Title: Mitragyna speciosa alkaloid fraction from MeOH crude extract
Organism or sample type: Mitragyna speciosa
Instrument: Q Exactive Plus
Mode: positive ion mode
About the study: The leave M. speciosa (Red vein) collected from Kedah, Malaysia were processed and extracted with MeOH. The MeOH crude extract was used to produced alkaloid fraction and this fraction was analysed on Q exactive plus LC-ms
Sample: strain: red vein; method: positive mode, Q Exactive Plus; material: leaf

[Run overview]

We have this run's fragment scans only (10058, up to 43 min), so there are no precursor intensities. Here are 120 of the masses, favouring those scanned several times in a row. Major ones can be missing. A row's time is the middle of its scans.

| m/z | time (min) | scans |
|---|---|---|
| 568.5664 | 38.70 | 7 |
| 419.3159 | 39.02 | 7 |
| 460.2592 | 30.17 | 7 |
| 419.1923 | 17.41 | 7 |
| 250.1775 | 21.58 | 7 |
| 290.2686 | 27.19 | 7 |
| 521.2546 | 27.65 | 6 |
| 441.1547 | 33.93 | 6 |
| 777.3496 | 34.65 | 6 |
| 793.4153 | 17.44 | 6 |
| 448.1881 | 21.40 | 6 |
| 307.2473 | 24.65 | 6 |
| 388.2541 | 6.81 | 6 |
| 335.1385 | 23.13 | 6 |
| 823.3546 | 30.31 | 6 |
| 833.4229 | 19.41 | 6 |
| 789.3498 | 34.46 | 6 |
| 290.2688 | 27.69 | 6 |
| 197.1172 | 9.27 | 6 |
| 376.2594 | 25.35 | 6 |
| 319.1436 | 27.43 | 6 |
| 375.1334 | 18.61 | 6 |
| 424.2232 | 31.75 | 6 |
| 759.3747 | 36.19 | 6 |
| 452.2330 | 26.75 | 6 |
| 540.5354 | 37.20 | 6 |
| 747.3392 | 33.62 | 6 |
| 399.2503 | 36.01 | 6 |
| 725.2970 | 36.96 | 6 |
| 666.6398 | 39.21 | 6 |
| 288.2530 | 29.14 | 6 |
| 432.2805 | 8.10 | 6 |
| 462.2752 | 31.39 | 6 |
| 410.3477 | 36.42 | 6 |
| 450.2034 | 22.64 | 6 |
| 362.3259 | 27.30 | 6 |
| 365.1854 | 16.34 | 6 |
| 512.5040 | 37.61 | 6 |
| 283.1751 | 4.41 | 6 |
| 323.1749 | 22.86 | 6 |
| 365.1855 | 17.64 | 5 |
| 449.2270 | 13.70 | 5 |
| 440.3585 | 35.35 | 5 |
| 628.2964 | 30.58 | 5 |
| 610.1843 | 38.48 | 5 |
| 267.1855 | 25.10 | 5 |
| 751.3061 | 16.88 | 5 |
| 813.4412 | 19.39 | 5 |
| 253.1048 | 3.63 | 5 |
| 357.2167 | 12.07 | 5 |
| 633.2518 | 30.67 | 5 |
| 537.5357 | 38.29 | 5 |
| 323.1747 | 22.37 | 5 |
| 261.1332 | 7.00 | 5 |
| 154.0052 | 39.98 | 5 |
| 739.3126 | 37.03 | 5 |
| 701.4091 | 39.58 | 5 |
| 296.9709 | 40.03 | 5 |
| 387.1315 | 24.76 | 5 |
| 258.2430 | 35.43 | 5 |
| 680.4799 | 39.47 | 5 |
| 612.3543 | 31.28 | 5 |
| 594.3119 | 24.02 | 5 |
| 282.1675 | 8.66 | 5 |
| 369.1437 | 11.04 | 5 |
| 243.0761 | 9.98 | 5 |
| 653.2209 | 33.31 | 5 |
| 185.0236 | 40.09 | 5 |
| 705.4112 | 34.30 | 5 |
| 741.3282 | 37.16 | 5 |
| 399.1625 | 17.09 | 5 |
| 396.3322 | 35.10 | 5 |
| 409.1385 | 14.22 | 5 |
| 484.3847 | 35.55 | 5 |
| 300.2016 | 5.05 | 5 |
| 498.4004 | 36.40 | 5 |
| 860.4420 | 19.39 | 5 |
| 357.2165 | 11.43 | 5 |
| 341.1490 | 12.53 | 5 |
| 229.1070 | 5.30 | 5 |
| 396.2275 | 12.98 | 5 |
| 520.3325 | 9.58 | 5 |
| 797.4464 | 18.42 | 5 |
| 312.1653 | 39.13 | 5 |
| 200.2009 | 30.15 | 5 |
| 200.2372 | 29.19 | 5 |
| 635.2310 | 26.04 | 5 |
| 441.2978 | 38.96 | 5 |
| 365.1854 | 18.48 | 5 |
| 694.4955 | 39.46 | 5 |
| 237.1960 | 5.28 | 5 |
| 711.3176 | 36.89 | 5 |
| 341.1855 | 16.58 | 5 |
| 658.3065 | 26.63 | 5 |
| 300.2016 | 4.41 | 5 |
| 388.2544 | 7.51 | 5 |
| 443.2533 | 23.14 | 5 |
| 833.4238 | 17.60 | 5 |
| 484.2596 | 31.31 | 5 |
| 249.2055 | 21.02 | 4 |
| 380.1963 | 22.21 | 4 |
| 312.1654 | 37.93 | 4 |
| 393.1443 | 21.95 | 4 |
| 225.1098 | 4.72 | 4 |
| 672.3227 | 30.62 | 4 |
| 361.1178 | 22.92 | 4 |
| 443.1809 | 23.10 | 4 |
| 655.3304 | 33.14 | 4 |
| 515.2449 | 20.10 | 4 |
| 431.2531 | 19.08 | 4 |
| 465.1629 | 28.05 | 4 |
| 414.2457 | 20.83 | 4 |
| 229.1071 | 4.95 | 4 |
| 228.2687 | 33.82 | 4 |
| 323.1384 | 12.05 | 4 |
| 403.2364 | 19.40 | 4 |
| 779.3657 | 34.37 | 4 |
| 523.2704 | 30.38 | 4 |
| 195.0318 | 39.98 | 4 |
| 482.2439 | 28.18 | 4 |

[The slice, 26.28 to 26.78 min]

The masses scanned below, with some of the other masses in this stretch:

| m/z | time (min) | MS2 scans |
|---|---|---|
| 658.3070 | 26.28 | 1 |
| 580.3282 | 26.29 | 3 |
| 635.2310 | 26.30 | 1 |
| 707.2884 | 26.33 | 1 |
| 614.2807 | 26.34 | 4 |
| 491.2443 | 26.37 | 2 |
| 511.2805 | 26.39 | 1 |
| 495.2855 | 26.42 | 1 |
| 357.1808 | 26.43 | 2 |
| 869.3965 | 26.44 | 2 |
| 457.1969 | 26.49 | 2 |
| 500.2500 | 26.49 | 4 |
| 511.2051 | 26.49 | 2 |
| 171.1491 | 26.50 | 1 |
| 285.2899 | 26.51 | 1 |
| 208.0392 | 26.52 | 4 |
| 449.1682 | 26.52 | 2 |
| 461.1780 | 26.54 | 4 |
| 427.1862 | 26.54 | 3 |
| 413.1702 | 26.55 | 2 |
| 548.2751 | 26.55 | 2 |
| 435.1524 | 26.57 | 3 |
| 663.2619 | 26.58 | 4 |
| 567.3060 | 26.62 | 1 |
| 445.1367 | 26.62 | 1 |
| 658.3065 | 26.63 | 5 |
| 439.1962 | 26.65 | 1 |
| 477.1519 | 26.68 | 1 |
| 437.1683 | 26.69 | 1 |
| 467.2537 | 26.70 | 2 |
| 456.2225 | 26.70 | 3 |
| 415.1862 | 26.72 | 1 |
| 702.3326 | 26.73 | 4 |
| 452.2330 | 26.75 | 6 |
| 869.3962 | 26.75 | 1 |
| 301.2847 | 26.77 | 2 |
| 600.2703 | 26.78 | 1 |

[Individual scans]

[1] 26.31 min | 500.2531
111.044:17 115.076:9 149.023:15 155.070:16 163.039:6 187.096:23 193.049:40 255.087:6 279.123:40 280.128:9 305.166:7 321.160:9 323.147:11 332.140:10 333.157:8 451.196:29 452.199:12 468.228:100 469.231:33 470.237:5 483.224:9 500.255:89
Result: Neutral losses: CH4O to 468.228. Fragments with one fitting formula: 115.076 C6H11O2+. No confident formula. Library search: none.

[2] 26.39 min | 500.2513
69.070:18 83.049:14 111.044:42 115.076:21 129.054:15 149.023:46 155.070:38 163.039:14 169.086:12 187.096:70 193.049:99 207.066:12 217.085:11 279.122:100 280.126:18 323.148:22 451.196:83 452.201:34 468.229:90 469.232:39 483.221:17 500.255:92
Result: Fragments with one fitting formula: 111.044 C6H7O2+, 83.049 C5H7O+, 69.070 C5H9+. Formula candidates: C30H34N3O4+, score 0.11. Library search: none.

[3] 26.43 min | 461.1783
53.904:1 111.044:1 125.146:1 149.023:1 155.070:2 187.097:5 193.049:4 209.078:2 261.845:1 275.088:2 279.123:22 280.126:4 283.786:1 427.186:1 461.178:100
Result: No confident formula. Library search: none.

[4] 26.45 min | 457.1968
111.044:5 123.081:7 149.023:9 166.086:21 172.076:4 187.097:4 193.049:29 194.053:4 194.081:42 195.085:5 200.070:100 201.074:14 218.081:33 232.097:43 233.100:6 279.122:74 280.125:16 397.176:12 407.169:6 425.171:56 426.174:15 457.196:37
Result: Likely formula C24H28N2O7 ([M+H]+, ion C24H29N2O7+).
Annotated peaks: 111.044 C6H7O2+; 123.081 C8H11O+; 149.023 C8H5O3+; 166.086 C9H12NO2+; 172.076 C11H10NO+; 193.049 C10H9O4+; 194.081 C10H12NO3+; 200.070 C12H10NO2+; 218.081 C12H12NO3+; 232.097 C13H14NO3+; 279.122 C15H19O5+; 397.176 C22H25N2O5+ (C2H4O2 lost); 425.171 C23H25N2O6+ (CH4O lost); 457.196 C24H29N2O7+ precursor

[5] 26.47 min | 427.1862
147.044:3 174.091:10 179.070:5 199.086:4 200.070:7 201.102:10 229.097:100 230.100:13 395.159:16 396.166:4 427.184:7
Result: Likely formula C23H26N2O6 ([M+H]+, ion C23H27N2O6+).
Annotated peaks: 174.091 C11H12NO+; 179.070 C10H11O3+; 199.086 C12H11N2O+; 200.070 C12H10NO2+; 201.102 C12H13N2O+; 229.097 C13H13N2O2+; 395.159 C22H23N2O5+ (CH4O lost); 427.184 C23H27N2O6+ precursor

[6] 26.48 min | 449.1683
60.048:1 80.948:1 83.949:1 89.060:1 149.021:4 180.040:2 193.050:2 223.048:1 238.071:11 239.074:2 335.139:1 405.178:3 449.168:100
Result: Likely formula C23H26N2O6 ([M+Na]+, ion C23H26N2NaO6+). This ion alone may not settle the call.
Annotated peaks: 149.021 C6H6NaO3+; 193.050 C10H9O4+; 223.048 C11H8N2NaO2+; 238.071 C11H12NO5+; 335.139 C20H19N2O3+; 405.178 C22H26N2NaO4+ (CO2 lost); 449.168 C23H26N2NaO6+ precursor

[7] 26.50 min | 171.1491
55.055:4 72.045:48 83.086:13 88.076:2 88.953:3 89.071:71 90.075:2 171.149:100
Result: Likely formula C9H18N2O ([M+H]+, ion C9H19N2O+).
Ranked candidates for C9H18N2O [M+H]+: 0.14 3-Cyclohexyl-1,1-dimethylurea, CN(C)C(=O)NC1CCCCC1; 0.86 none of these
Annotated peaks: 55.055 C4H7+; 72.045 C3H6NO+ (C6H13N lost); 83.086 C6H11+ (C3H8N2O lost); 89.071 C3H9N2O+ (C6H10 lost); 171.149 C9H19N2O+ precursor

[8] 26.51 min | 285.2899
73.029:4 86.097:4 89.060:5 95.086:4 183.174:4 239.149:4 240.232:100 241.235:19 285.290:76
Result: Likely formula C17H36N2O ([M+H]+, ion C17H37N2O+).
Annotated peaks: 240.232 C15H30NO+ (C2H7N lost); 285.290 C17H37N2O+ precursor

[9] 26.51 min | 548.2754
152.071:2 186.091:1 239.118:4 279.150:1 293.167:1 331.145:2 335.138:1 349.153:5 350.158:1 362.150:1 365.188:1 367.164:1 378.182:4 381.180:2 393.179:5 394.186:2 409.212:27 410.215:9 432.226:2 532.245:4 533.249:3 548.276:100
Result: Formula candidates: C27H44NNaO7P+, score 0.41. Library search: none.

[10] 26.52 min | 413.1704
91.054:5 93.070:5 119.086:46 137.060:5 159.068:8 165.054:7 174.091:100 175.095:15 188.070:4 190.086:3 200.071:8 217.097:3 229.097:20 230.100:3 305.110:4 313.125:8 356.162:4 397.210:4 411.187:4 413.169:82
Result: Likely formula C22H24N2O6 ([M+H]+, ion C22H25N2O6+).
Annotated peaks: 91.054 C7H7+; 93.070 C7H9+; 119.086 C9H11+; 137.060 C8H9O2+; 165.054 C9H9O3+; 174.091 C11H12NO+; 200.071 C12H10NO2+; 229.097 C13H13N2O2+; 413.169 C22H25N2O6+ precursor

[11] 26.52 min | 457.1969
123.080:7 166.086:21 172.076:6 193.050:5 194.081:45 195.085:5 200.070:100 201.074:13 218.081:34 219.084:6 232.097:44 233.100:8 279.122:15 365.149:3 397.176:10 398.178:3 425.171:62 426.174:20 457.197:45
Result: Likely formula C24H28N2O7 ([M+H]+, ion C24H29N2O7+).
Annotated peaks: 123.080 C8H11O+; 166.086 C9H12NO2+; 172.076 C11H10NO+; 193.050 C10H9O4+; 194.081 C10H12NO3+; 200.070 C12H10NO2+; 218.081 C12H12NO3+; 232.097 C13H14NO3+; 279.122 C15H19O5+; 397.176 C22H25N2O5+ (C2H4O2 lost); 425.171 C23H25N2O6+ (CH4O lost); 457.197 C24H29N2O7+ precursor

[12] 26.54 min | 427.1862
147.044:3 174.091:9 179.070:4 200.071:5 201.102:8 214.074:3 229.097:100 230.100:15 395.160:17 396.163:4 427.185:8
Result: Likely formula C23H26N2O6 ([M+H]+, ion C23H27N2O6+).
Annotated peaks: 174.091 C11H12NO+; 179.070 C10H11O3+; 200.071 C12H10NO2+; 201.102 C12H13N2O+; 229.097 C13H13N2O2+; 395.160 C22H23N2O5+ (CH4O lost); 427.185 C23H27N2O6+ precursor

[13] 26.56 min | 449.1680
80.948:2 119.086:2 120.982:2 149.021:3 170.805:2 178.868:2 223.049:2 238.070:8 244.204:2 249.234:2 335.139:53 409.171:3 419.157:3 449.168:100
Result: Likely formula C23H26N2O6 ([M+Na]+, ion C23H26N2NaO6+). This ion alone may not settle the call.
Annotated peaks: 119.086 C9H11+; 149.021 C6H6NaO3+; 238.070 C11H12NO5+; 335.139 C20H19N2O3+; 419.157 C22H24N2NaO5+ (CH2O lost); 449.168 C23H26N2NaO6+ precursor

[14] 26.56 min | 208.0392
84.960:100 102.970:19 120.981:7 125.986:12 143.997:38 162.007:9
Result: Likely calcium adduct ion: CaC7H10N3O2+.

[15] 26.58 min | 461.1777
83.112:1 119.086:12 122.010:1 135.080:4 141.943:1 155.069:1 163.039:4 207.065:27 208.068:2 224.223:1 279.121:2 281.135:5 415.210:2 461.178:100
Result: Fragments with one fitting formula: 119.086 C9H11+. No confident formula. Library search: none.

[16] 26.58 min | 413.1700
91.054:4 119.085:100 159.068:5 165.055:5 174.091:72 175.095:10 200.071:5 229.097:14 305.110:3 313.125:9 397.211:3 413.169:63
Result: Likely formula C22H24N2O6 ([M+H]+, ion C22H25N2O6+).
Annotated peaks: 119.085 C9H11+; 165.055 C9H9O3+; 174.091 C11H12NO+; 200.071 C12H10NO2+; 229.097 C13H13N2O2+; 413.169 C22H25N2O6+ precursor

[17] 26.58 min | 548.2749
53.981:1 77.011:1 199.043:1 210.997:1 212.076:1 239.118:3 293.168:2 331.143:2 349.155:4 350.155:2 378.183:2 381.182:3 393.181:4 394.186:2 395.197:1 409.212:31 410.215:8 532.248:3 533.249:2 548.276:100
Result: Formula candidates: C27H44NNaO7P+, score 0.64. Top candidate: [M+Na]+ of C27H44NO7P. If C27H44NNaO7P+: fragment formulas: 331.143 C17H25NaO3P+, 210.997 C3H9NaO7P+. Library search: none.

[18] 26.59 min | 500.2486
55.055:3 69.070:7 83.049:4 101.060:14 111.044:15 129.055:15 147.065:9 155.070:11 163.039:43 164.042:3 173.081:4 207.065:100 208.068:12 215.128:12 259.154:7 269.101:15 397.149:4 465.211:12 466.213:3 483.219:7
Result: Likely formula C24H34O10 ([M+NH4]+, ion C24H38NO10+).
Annotated peaks: 69.070 C5H9+; 83.049 C5H7O+; 101.060 C5H9O2+; 111.044 C6H7O2+; 129.055 C6H9O3+; 147.065 C6H11O4+; 155.070 C8H11O3+; 163.039 C9H7O3+; 207.065 C11H11O4+; 215.128 C11H19O4+; 259.154 C13H23O5+; 269.101 C13H17O6+; 465.211 C24H33O9+ (H2O + NH3 lost)

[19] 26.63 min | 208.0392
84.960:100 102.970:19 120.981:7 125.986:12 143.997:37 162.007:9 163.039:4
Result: Likely calcium adduct ion: CaC7H10N3O2+.

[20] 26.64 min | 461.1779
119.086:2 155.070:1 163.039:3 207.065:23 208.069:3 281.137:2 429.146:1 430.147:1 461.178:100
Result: Likely formula C22H30O9 ([M+Na]+, ion C22H30NaO9+). This ion alone may not settle the call.
Annotated peaks: 119.086 C9H11+; 155.070 C8H11O3+; 163.039 C9H7O3+; 207.065 C11H11O4+; 461.178 C22H30NaO9+ precursor

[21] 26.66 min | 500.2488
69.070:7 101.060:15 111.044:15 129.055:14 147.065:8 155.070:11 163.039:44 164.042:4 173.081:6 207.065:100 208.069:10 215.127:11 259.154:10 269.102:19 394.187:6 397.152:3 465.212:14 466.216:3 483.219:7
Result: Likely formula C24H34O10 ([M+NH4]+, ion C24H38NO10+).
Annotated peaks: 69.070 C5H9+; 101.060 C5H9O2+; 111.044 C6H7O2+; 129.055 C6H9O3+; 147.065 C6H11O4+; 155.070 C8H11O3+; 163.039 C9H7O3+; 173.081 C8H13O4+; 207.065 C11H11O4+; 215.127 C11H19O4+; 259.154 C13H23O5+; 269.102 C13H17O6+; 394.187 C20H28NO7+; 465.212 C24H33O9+ (H2O + NH3 lost)

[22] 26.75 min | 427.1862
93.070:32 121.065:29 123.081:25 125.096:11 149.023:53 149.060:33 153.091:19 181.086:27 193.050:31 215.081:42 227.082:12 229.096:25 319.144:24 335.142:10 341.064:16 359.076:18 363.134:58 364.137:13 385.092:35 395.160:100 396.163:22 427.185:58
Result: Best ion formula, uncertain: C23H27N2O6+.
Annotated peaks: 93.070 C7H9+; 121.065 C8H9O+; 123.081 C8H11O+; 125.096 C8H13O+; 149.023 C8H5O3+; 149.060 C9H9O2+; 153.091 C9H13O2+; 181.086 C10H13O3+; 193.050 C10H9O4+; 215.081 C12H11N2O2+; 227.082 C13H11N2O2+; 229.096 C13H13N2O2+; 319.144 C20H19N2O2+; 363.134 C21H19N2O4+; 395.160 C22H23N2O5+ (CH4O lost); 427.185 C23H27N2O6+ precursor

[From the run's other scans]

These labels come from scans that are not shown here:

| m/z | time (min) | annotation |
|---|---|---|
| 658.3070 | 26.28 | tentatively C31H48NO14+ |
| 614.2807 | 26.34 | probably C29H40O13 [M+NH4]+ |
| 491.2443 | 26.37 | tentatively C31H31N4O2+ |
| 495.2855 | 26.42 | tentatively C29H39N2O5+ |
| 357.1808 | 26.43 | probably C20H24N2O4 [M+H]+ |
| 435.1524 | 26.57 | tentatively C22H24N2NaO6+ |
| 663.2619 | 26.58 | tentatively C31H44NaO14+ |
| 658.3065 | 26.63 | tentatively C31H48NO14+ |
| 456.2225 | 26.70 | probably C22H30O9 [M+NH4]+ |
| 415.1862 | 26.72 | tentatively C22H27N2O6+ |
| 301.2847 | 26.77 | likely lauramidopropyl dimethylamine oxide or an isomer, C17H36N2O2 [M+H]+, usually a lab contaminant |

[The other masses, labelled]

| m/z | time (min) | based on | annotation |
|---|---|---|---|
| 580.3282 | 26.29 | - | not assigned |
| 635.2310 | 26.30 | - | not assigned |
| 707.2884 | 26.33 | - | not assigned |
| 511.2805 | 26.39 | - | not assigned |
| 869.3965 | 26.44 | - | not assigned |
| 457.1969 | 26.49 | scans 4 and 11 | probably C24H28N2O7 [M+H]+ |
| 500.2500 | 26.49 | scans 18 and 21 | probably C24H34O10 [M+NH4]+ |
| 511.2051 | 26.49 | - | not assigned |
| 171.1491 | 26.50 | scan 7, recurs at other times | probably C9H18N2O [M+H]+ (perhaps background, or a peak's tail) |
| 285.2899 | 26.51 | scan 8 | probably C17H36N2O [M+H]+ |
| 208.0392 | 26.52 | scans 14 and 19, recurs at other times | probably a calcium adduct ion (perhaps background, or a peak's tail) |
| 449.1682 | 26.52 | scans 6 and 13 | probably C23H26N2O6 [M+Na]+ |
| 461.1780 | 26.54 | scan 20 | probably C22H30O9 [M+Na]+ |
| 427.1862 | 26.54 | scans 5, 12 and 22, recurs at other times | probably C23H26N2O6 [M+H]+ (perhaps background, or a peak's tail) |
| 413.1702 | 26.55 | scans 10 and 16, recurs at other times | probably C22H24N2O6 [M+H]+ (perhaps background, or a peak's tail) |
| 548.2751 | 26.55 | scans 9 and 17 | not assigned |
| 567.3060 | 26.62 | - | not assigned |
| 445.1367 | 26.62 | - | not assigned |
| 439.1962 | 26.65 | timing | probably [M+H]+ of the molecule that gives 456.2225 (C22H30O9) |
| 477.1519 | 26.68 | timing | probably [M+K]+ of the molecule that gives 456.2225 (C22H30O9) |
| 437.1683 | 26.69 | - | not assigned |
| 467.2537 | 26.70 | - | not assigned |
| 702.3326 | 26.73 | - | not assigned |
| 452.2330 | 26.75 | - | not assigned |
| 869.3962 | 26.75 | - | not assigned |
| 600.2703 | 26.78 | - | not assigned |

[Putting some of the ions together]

- At 26.70 min, 3 masses probably come from one molecule, C22H30O9: 456.2225 [M+NH4]+, 439.1962 [M+H]+ and 477.1519 [M+K]+.